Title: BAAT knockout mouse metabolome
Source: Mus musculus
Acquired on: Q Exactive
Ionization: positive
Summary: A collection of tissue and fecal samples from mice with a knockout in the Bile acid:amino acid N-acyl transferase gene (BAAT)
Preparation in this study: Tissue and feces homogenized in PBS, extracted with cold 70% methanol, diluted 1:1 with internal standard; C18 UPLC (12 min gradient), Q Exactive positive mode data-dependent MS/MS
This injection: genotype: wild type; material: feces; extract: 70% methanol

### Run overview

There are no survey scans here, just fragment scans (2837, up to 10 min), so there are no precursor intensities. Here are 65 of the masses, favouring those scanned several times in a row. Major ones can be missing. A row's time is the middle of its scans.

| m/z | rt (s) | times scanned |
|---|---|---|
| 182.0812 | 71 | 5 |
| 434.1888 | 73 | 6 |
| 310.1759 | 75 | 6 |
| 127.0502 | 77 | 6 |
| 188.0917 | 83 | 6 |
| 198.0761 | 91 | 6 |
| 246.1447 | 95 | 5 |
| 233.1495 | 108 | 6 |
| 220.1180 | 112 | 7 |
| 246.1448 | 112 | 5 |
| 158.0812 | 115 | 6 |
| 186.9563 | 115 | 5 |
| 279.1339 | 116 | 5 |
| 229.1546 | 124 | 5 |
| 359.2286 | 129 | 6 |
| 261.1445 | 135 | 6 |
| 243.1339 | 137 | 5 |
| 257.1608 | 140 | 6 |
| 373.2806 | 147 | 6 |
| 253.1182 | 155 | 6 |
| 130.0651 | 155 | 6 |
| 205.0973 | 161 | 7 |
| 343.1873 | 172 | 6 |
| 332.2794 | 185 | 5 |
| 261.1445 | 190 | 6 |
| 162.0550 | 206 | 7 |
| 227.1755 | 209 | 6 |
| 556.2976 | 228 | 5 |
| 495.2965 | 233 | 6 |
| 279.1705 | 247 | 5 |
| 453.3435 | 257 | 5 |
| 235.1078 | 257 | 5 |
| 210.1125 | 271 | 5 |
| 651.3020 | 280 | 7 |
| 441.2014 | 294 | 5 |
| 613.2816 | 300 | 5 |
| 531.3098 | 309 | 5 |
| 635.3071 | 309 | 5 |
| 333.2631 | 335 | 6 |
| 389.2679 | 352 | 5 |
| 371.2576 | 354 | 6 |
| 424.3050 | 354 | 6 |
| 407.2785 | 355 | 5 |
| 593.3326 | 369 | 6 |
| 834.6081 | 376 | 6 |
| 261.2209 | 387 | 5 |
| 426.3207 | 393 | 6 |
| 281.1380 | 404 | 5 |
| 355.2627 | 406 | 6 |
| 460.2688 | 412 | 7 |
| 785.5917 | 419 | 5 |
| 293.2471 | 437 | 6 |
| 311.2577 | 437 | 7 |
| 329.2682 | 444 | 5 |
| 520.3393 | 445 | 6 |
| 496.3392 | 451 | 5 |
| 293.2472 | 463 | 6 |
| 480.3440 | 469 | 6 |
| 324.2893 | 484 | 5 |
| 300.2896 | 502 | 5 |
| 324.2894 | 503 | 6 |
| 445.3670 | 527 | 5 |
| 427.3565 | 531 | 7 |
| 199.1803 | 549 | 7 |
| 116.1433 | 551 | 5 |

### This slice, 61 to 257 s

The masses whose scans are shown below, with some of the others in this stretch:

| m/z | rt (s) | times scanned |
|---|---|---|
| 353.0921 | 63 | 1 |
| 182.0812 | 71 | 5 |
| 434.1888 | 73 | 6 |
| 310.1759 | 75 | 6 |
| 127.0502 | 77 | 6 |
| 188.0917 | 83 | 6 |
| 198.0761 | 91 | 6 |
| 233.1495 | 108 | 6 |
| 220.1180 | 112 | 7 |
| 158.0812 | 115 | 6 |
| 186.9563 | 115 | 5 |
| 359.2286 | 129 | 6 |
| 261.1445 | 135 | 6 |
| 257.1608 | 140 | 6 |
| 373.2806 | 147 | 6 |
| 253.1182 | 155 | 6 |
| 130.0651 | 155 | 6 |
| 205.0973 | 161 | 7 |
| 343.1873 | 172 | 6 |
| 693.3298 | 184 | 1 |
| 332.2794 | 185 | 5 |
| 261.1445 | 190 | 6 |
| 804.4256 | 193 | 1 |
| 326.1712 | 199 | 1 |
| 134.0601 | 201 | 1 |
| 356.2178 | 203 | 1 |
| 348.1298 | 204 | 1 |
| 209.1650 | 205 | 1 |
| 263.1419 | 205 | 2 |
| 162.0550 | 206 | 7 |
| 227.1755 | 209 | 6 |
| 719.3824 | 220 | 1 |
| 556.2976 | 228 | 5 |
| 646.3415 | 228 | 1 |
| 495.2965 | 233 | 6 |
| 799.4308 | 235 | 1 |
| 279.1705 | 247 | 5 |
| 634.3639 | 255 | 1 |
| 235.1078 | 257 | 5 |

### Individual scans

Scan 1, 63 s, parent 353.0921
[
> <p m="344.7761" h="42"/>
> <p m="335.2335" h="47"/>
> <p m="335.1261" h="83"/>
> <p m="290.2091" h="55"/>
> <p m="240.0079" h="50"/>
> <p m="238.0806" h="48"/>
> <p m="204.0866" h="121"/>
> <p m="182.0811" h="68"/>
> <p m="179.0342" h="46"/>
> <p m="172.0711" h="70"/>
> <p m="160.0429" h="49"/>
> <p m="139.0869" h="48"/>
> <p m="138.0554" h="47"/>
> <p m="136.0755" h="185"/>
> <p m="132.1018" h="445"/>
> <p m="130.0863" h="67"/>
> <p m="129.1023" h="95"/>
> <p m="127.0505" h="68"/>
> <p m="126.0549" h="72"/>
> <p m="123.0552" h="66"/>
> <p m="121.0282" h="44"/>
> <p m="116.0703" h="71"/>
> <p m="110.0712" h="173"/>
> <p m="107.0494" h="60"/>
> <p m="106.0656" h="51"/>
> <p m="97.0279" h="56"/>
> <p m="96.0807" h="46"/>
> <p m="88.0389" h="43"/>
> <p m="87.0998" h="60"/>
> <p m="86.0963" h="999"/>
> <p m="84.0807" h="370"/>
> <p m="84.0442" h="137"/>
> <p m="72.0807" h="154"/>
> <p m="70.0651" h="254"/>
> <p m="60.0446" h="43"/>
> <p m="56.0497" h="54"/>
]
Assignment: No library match. No formula scored well. Small ions: 172.0711 C6H10N3O3+, 136.0755 C8H10NO+, 132.1018 C6H14NO2+, 130.0863 C6H12NO2+, 129.1023 C6H13N2O+, 127.0505 C5H7N2O2+, 126.0549 C6H8NO2+, 123.0552 C6H7N2O+, 116.0703 C5H10NO2+, 110.0712 C5H8N3+, 107.0494 C7H7O+, 106.0656 C7H8N+, 86.0963 C5H12N+, 84.0807 C5H10N+, 84.0442 C4H6NO+, 72.0807 C4H10N+, 70.0651 C4H8N+, 56.0497 C3H6N+.

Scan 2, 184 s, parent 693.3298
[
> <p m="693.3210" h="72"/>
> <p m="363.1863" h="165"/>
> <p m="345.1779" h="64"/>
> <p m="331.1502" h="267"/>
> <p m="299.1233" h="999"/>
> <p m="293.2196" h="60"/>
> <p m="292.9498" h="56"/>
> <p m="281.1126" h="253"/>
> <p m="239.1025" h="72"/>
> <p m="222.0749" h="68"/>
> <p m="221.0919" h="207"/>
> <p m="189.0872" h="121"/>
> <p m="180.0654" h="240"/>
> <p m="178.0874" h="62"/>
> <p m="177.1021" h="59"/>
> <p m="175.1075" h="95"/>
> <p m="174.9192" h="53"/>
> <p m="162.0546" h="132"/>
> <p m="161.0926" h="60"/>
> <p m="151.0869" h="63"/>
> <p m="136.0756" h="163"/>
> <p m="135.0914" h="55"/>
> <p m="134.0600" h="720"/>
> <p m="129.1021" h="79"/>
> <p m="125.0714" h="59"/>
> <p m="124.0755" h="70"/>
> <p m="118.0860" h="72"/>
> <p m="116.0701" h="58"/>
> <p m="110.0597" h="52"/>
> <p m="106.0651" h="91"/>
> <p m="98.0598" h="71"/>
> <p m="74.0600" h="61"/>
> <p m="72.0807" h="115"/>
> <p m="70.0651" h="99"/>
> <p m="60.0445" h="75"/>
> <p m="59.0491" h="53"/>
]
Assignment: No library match. Formula candidates: C28H49N6O14+, score 0.23. Small ions: 151.0869 C8H11N2O+, 136.0756 C8H10NO+, 135.0914 C8H11N2+, 129.1021 C6H13N2O+, 125.0714 C6H9N2O+, 124.0755 C7H10NO+, 118.0860 C5H12NO2+, 116.0701 C5H10NO2+, 110.0597 C6H8NO+, 106.0651 C7H8N+, 98.0598 C5H8NO+, 74.0600 C3H8NO+, 72.0807 C4H10N+, 70.0651 C4H8N+, 60.0445 C2H6NO+, 59.0491 C3H7O+.

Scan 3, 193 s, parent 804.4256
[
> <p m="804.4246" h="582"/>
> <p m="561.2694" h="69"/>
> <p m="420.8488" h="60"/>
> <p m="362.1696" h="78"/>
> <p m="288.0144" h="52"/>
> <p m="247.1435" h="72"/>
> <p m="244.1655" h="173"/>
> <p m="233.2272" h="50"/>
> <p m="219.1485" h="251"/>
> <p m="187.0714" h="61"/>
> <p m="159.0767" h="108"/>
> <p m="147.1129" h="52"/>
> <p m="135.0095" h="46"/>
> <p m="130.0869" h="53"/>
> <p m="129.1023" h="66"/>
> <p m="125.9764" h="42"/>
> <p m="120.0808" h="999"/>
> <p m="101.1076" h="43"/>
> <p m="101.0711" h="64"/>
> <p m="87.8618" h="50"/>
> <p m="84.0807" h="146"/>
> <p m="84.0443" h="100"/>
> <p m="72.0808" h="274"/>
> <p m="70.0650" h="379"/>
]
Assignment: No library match. No formula scored well. Small ions: 159.0767 C6H11N2O3+, 147.1129 C6H15N2O2+, 129.1023 C6H13N2O+, 120.0808 C8H10N+, 101.0711 C4H9N2O+, 84.0807 C5H10N+, 84.0443 C4H6NO+, 72.0808 C4H10N+, 70.0650 C4H8N+.

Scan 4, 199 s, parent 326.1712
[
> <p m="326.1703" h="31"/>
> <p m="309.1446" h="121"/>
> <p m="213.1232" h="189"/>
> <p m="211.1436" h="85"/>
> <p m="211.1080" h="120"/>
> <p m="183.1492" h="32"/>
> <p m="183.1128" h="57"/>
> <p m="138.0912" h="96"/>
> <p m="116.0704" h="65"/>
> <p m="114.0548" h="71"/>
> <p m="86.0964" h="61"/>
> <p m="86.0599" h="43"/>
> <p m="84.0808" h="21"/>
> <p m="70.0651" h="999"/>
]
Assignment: C15H24N3O5+; most likely C15H23N3O5 as [M+H]+. No structure assigned.
Annotated peaks:
70.0651 C4H8N+
86.0599 C4H8NO+
86.0964 C5H12N+
114.0548 C5H8NO2+
116.0704 C5H10NO2+
138.0912 C8H12NO+ (C7H12N2O4 lost)
183.1128 C9H15N2O2+ (C6H9NO3 lost)
211.1080 C10H15N2O3+ (C5H9NO2 lost)
211.1436 C11H19N2O2+ (C4H5NO3 lost)
213.1232 C10H17N2O3+ (C5H7NO2 lost)
309.1446 C15H21N2O5+ (NH3 lost)
326.1703 C15H24N3O5+ (precursor)

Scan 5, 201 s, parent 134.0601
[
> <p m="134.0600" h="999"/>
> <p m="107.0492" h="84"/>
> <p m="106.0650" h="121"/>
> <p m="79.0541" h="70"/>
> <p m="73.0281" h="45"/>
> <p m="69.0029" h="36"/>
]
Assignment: C8H8NO+; most likely C8H7NO as [M+H]+. No structure assigned.
Annotated peaks:
79.0541 C6H7+ (C2HNO lost)
106.0650 C7H8N+ (CO lost)
107.0492 C7H7O+ (HCN lost)
134.0600 C8H8NO+ (precursor)
Ranked candidates for C8H7NO [M+H]+:
2-Oxindole, O=C1Cc2ccccc2N1 (0.19)
1-(3-isocyanocyclopenta-1,3-dien-1-yl)ethanone, [C-]#[N+]C1=CCC(C(C)=O)=C1 (0.05)
1H-isoindol-5-ol, Oc1ccc2c(c1)C=NC2 (0.05)
other (0.71)

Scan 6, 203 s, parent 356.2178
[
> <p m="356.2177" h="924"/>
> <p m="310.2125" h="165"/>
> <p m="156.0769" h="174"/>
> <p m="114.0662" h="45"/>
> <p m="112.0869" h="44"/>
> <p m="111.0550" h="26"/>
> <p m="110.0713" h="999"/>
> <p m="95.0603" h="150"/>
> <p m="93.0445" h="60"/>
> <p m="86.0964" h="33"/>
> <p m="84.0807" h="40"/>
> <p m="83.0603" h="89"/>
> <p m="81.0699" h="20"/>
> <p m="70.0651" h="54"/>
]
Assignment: C17H30N3O5+; most likely C17H29N3O5 as [M+H]+. No structure assigned. Likely class: Carboxylic acids and derivatives.
Annotated peaks:
70.0651 C4H8N+
83.0603 C4H7N2+
93.0445 C5H5N2+
95.0603 C5H7N2+
110.0713 C5H8N3+
112.0869 C5H10N3+
114.0662 C4H8N3O+
156.0769 C6H10N3O2+
310.2125 C16H28N3O3+ (CH2O2 lost)
356.2177 C17H30N3O5+ (precursor)

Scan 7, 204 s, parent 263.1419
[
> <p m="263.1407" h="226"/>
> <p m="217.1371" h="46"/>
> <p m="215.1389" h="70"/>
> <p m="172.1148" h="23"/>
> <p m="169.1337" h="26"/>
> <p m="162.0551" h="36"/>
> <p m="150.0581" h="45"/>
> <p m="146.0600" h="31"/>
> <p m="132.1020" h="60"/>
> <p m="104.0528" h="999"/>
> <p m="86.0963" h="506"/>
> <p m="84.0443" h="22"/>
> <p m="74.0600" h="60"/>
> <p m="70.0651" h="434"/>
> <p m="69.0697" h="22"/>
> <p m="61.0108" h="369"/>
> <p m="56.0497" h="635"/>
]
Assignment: C11H23N2O3S+; most likely C11H22N2O3S as [M+H]+. No structure assigned. Likely class: Carboxylic acids and derivatives.
Annotated peaks:
56.0497 C3H6N+
61.0108 C2H5S+
70.0651 C4H8N+ (C7H15NO3S lost)
74.0600 C3H8NO+ (C8H15NO2S lost)
86.0963 C5H12N+ (C6H11NO3S lost)
104.0528 C4H10NS+ (C7H13NO3 lost)
132.1020 C6H14NO2+ (C5H9NOS lost)
150.0581 C5H12NO2S+ (C6H11NO lost)
215.1389 C10H19N2O3+ (CH4S lost)
217.1371 C10H21N2OS+ (CH2O2 lost)
263.1407 C11H23N2O3S+ (precursor)

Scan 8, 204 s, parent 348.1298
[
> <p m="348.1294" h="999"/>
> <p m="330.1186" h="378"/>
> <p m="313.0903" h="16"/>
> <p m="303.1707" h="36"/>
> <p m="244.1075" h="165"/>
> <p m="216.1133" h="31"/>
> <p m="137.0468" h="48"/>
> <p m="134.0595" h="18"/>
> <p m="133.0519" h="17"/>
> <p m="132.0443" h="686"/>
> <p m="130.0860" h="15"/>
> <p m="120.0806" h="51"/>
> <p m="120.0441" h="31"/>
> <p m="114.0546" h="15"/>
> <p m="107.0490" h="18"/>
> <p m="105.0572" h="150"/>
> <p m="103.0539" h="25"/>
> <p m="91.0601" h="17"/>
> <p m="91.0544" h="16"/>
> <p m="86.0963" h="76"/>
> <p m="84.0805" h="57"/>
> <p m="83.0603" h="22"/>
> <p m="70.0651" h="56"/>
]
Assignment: Ion formula C15H18N5O5+; adduct and structure open. This ion alone may not settle the call.
Annotated peaks:
70.0651 C4H8N+
84.0805 C5H10N+
86.0963 C5H12N+
105.0572 C7H7N+•
120.0441 C7H6NO+
120.0806 C8H10N+
132.0443 C8H6NO+
216.1133 C12H14N3O+ (C3H4N2O4 lost)
244.1075 C13H14N3O2+ (C2H4N2O3 lost)
330.1186 C15H16N5O4+ (H2O lost)
348.1294 C15H18N5O5+ (precursor)

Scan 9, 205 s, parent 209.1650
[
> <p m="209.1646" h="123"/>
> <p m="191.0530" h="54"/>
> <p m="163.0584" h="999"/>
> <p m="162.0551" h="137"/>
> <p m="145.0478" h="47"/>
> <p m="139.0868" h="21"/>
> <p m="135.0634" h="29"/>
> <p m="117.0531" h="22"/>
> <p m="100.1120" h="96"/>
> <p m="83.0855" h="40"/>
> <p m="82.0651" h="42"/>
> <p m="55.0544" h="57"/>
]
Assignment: Ion formula C12H21N2O+; adduct and structure open. This scan alone may not settle the call. Much of the strong signal is not assigned to this ion.

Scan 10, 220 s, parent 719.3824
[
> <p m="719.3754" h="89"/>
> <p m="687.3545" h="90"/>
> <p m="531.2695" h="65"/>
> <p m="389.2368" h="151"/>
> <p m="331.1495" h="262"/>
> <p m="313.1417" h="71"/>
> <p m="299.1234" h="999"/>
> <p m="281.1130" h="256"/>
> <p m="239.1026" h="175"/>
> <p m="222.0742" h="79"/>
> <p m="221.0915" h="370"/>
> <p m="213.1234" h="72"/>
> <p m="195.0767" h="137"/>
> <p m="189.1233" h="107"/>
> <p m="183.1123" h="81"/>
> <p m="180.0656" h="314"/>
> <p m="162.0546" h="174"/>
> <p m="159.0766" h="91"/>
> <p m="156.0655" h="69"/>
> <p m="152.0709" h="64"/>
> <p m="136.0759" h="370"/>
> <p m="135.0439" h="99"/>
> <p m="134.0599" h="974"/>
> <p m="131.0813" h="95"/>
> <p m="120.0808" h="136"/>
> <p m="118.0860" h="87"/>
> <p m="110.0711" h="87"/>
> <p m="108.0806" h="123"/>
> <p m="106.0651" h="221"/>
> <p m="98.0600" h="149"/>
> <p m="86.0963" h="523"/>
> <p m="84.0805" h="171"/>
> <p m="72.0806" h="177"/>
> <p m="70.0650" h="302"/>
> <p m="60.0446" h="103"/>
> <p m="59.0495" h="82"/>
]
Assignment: Tentative composition C31H55N6O13+. The call may need more than this one scan.
Annotated peaks:
59.0495 C3H7O+
60.0446 C2H6NO+
70.0650 C4H8N+
72.0806 C4H10N+
84.0805 C5H10N+
86.0963 C5H12N+
98.0600 C5H8NO+
106.0651 C7H8N+
108.0806 C7H10N+
110.0711 C5H8N3+
118.0860 C5H12NO2+
120.0808 C8H10N+
131.0813 C5H11N2O2+
134.0599 C8H8NO+
135.0439 C8H7O2+
136.0759 C8H10NO+
152.0709 C8H10NO2+
156.0655 C7H10NO3+
159.0766 C6H11N2O3+
162.0546 C9H8NO2+
180.0656 C9H10NO3+
183.1123 C9H15N2O2+
189.1233 C8H17N2O3+
195.0767 C9H11N2O3+
213.1234 C10H17N2O3+
221.0915 C11H13N2O3+
239.1026 C11H15N2O4+
281.1130 C13H17N2O5+
299.1234 C13H19N2O6+
331.1495 C14H23N2O7+
389.2368 C12H33N6O8+
531.2695 C28H39N2O8+
687.3545 C30H51N6O12+ (CH4O lost)
719.3754 C31H55N6O13+ (precursor)

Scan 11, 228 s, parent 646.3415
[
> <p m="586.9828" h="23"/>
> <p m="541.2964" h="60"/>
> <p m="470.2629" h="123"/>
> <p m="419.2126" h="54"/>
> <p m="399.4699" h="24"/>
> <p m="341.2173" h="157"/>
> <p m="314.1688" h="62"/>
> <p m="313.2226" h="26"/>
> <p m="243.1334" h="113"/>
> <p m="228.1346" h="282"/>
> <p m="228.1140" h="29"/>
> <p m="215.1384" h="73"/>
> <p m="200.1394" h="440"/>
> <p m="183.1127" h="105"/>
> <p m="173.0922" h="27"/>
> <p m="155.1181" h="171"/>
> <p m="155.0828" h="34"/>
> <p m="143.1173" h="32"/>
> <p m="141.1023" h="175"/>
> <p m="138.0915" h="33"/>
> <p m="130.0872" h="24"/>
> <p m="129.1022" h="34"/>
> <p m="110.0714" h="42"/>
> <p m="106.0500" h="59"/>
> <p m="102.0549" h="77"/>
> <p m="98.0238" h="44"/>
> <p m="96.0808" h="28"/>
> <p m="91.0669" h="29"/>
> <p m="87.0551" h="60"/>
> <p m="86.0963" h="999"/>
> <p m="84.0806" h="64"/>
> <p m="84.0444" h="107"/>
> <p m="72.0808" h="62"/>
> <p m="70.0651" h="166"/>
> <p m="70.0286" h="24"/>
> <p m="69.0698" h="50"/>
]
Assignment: C27H48N7O11+; most likely C27H47N7O11 as [M+H]+. No structure assigned.
Annotated peaks:
69.0698 C5H9+
70.0651 C4H8N+
72.0808 C4H10N+
84.0444 C4H6NO+
84.0806 C5H10N+
86.0963 C5H12N+
87.0551 C3H7N2O+
98.0238 C4H4NO2+
102.0549 C4H8NO2+
106.0500 C3H8NO3+
110.0714 C5H8N3+
141.1023 C7H13N2O+
155.1181 C8H15N2O+
183.1127 C9H15N2O2+
200.1394 C9H18N3O2+
215.1384 C10H19N2O3+
228.1346 C10H18N3O3+
243.1334 C11H19N2O4+
419.2126 C17H31N4O8+
541.2964 C24H41N6O8+ (C3H7NO3 lost)

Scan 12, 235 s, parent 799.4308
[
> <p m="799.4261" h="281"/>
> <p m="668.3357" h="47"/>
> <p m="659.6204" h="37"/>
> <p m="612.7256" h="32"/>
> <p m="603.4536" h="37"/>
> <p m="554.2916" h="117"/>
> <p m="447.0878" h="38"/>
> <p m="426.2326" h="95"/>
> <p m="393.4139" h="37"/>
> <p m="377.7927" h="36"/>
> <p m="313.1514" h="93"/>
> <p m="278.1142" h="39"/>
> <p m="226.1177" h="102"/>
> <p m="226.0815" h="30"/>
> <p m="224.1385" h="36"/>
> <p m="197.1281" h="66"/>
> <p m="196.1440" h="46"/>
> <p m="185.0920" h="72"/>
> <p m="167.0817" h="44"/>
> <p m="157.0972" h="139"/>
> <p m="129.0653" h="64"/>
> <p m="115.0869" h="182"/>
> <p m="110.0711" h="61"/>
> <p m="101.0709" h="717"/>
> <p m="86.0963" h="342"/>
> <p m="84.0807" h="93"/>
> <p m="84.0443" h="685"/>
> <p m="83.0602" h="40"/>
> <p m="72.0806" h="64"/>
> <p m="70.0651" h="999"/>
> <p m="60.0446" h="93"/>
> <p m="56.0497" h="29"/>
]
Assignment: C34H59N10O12+; most likely C34H58N10O12 as [M+H]+. No structure assigned.
Annotated peaks:
60.0446 C2H6NO+
70.0651 C4H8N+
72.0806 C4H10N+
83.0602 C4H7N2+
84.0443 C4H6NO+
84.0807 C5H10N+
86.0963 C5H12N+
101.0709 C4H9N2O+
110.0711 C5H8N3+
115.0869 C5H11N2O+
129.0653 C5H9N2O2+
157.0972 C7H13N2O2+
167.0817 C8H11N2O2+
185.0920 C8H13N2O3+
196.1440 C10H18N3O+
197.1281 C10H17N2O2+
226.1177 C10H16N3O3+
799.4261 C34H59N10O12+ (precursor)

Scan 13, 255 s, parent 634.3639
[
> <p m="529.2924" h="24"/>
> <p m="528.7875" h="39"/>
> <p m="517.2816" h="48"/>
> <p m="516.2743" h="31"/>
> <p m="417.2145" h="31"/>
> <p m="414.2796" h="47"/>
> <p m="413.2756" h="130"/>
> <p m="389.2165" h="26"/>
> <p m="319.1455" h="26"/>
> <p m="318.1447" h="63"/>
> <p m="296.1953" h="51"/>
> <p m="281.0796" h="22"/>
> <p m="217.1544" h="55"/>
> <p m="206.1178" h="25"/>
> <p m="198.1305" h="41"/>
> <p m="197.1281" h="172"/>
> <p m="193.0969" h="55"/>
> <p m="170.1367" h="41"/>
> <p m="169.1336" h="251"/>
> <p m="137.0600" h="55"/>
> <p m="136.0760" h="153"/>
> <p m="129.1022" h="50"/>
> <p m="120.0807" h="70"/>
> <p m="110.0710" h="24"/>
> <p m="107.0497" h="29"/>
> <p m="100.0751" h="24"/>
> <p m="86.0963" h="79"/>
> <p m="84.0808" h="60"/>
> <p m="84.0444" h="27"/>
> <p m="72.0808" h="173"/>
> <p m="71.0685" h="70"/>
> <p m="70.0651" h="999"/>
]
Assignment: C31H49N6O8+; most likely C31H48N6O8 as [M+H]+. No structure assigned. Likely class: Polypeptides. The selected precursor is its M+1 isotope peak.

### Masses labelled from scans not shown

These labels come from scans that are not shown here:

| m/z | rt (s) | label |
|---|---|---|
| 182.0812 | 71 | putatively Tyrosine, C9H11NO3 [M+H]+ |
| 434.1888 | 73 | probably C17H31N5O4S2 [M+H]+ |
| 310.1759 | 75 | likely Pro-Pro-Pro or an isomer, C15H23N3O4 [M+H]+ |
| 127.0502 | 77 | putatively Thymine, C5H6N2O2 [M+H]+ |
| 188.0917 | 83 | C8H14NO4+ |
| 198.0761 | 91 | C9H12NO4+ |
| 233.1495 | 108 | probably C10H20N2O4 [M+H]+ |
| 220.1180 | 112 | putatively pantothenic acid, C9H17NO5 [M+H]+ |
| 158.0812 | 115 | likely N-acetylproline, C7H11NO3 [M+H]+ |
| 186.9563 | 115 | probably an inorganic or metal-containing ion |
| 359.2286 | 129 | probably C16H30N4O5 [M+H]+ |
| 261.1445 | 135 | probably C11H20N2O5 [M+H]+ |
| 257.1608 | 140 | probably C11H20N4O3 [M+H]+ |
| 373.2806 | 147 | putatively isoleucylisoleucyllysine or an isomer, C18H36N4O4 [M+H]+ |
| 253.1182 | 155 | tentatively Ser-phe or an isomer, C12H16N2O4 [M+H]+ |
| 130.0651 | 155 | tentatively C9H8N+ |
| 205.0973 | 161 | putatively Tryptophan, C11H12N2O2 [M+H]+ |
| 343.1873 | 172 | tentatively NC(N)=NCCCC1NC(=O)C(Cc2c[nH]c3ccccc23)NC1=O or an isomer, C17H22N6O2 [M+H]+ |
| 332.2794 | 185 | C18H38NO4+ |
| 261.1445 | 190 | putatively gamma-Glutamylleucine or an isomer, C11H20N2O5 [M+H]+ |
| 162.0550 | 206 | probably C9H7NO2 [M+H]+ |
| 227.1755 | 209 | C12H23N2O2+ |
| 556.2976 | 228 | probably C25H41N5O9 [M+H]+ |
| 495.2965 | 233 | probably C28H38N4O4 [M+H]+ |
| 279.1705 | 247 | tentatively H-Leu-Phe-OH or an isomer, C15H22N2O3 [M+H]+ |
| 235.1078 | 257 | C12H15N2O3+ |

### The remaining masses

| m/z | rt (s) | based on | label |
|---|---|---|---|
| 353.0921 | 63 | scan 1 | no label |
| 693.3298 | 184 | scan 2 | no label |
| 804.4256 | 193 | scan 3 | no label |
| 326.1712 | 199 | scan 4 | probably C15H23N3O5 [M+H]+ |
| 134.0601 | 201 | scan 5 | probably C8H7NO [M+H]+ |
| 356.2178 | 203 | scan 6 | probably C17H29N3O5 [M+H]+ |
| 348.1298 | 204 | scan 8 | probably C15H18N5O5+ |
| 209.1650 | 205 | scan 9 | probably C12H21N2O+ (the spectrum may be mixed) |
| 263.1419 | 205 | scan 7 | probably C11H22N2O3S [M+H]+ |
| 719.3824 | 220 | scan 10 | tentatively C31H55N6O13+ |
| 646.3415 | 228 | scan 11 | probably C27H47N7O11 [M+H]+ |
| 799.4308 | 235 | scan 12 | probably C34H58N10O12 [M+H]+ |
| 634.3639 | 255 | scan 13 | perhaps an isotope peak of C31H49N6O8+ |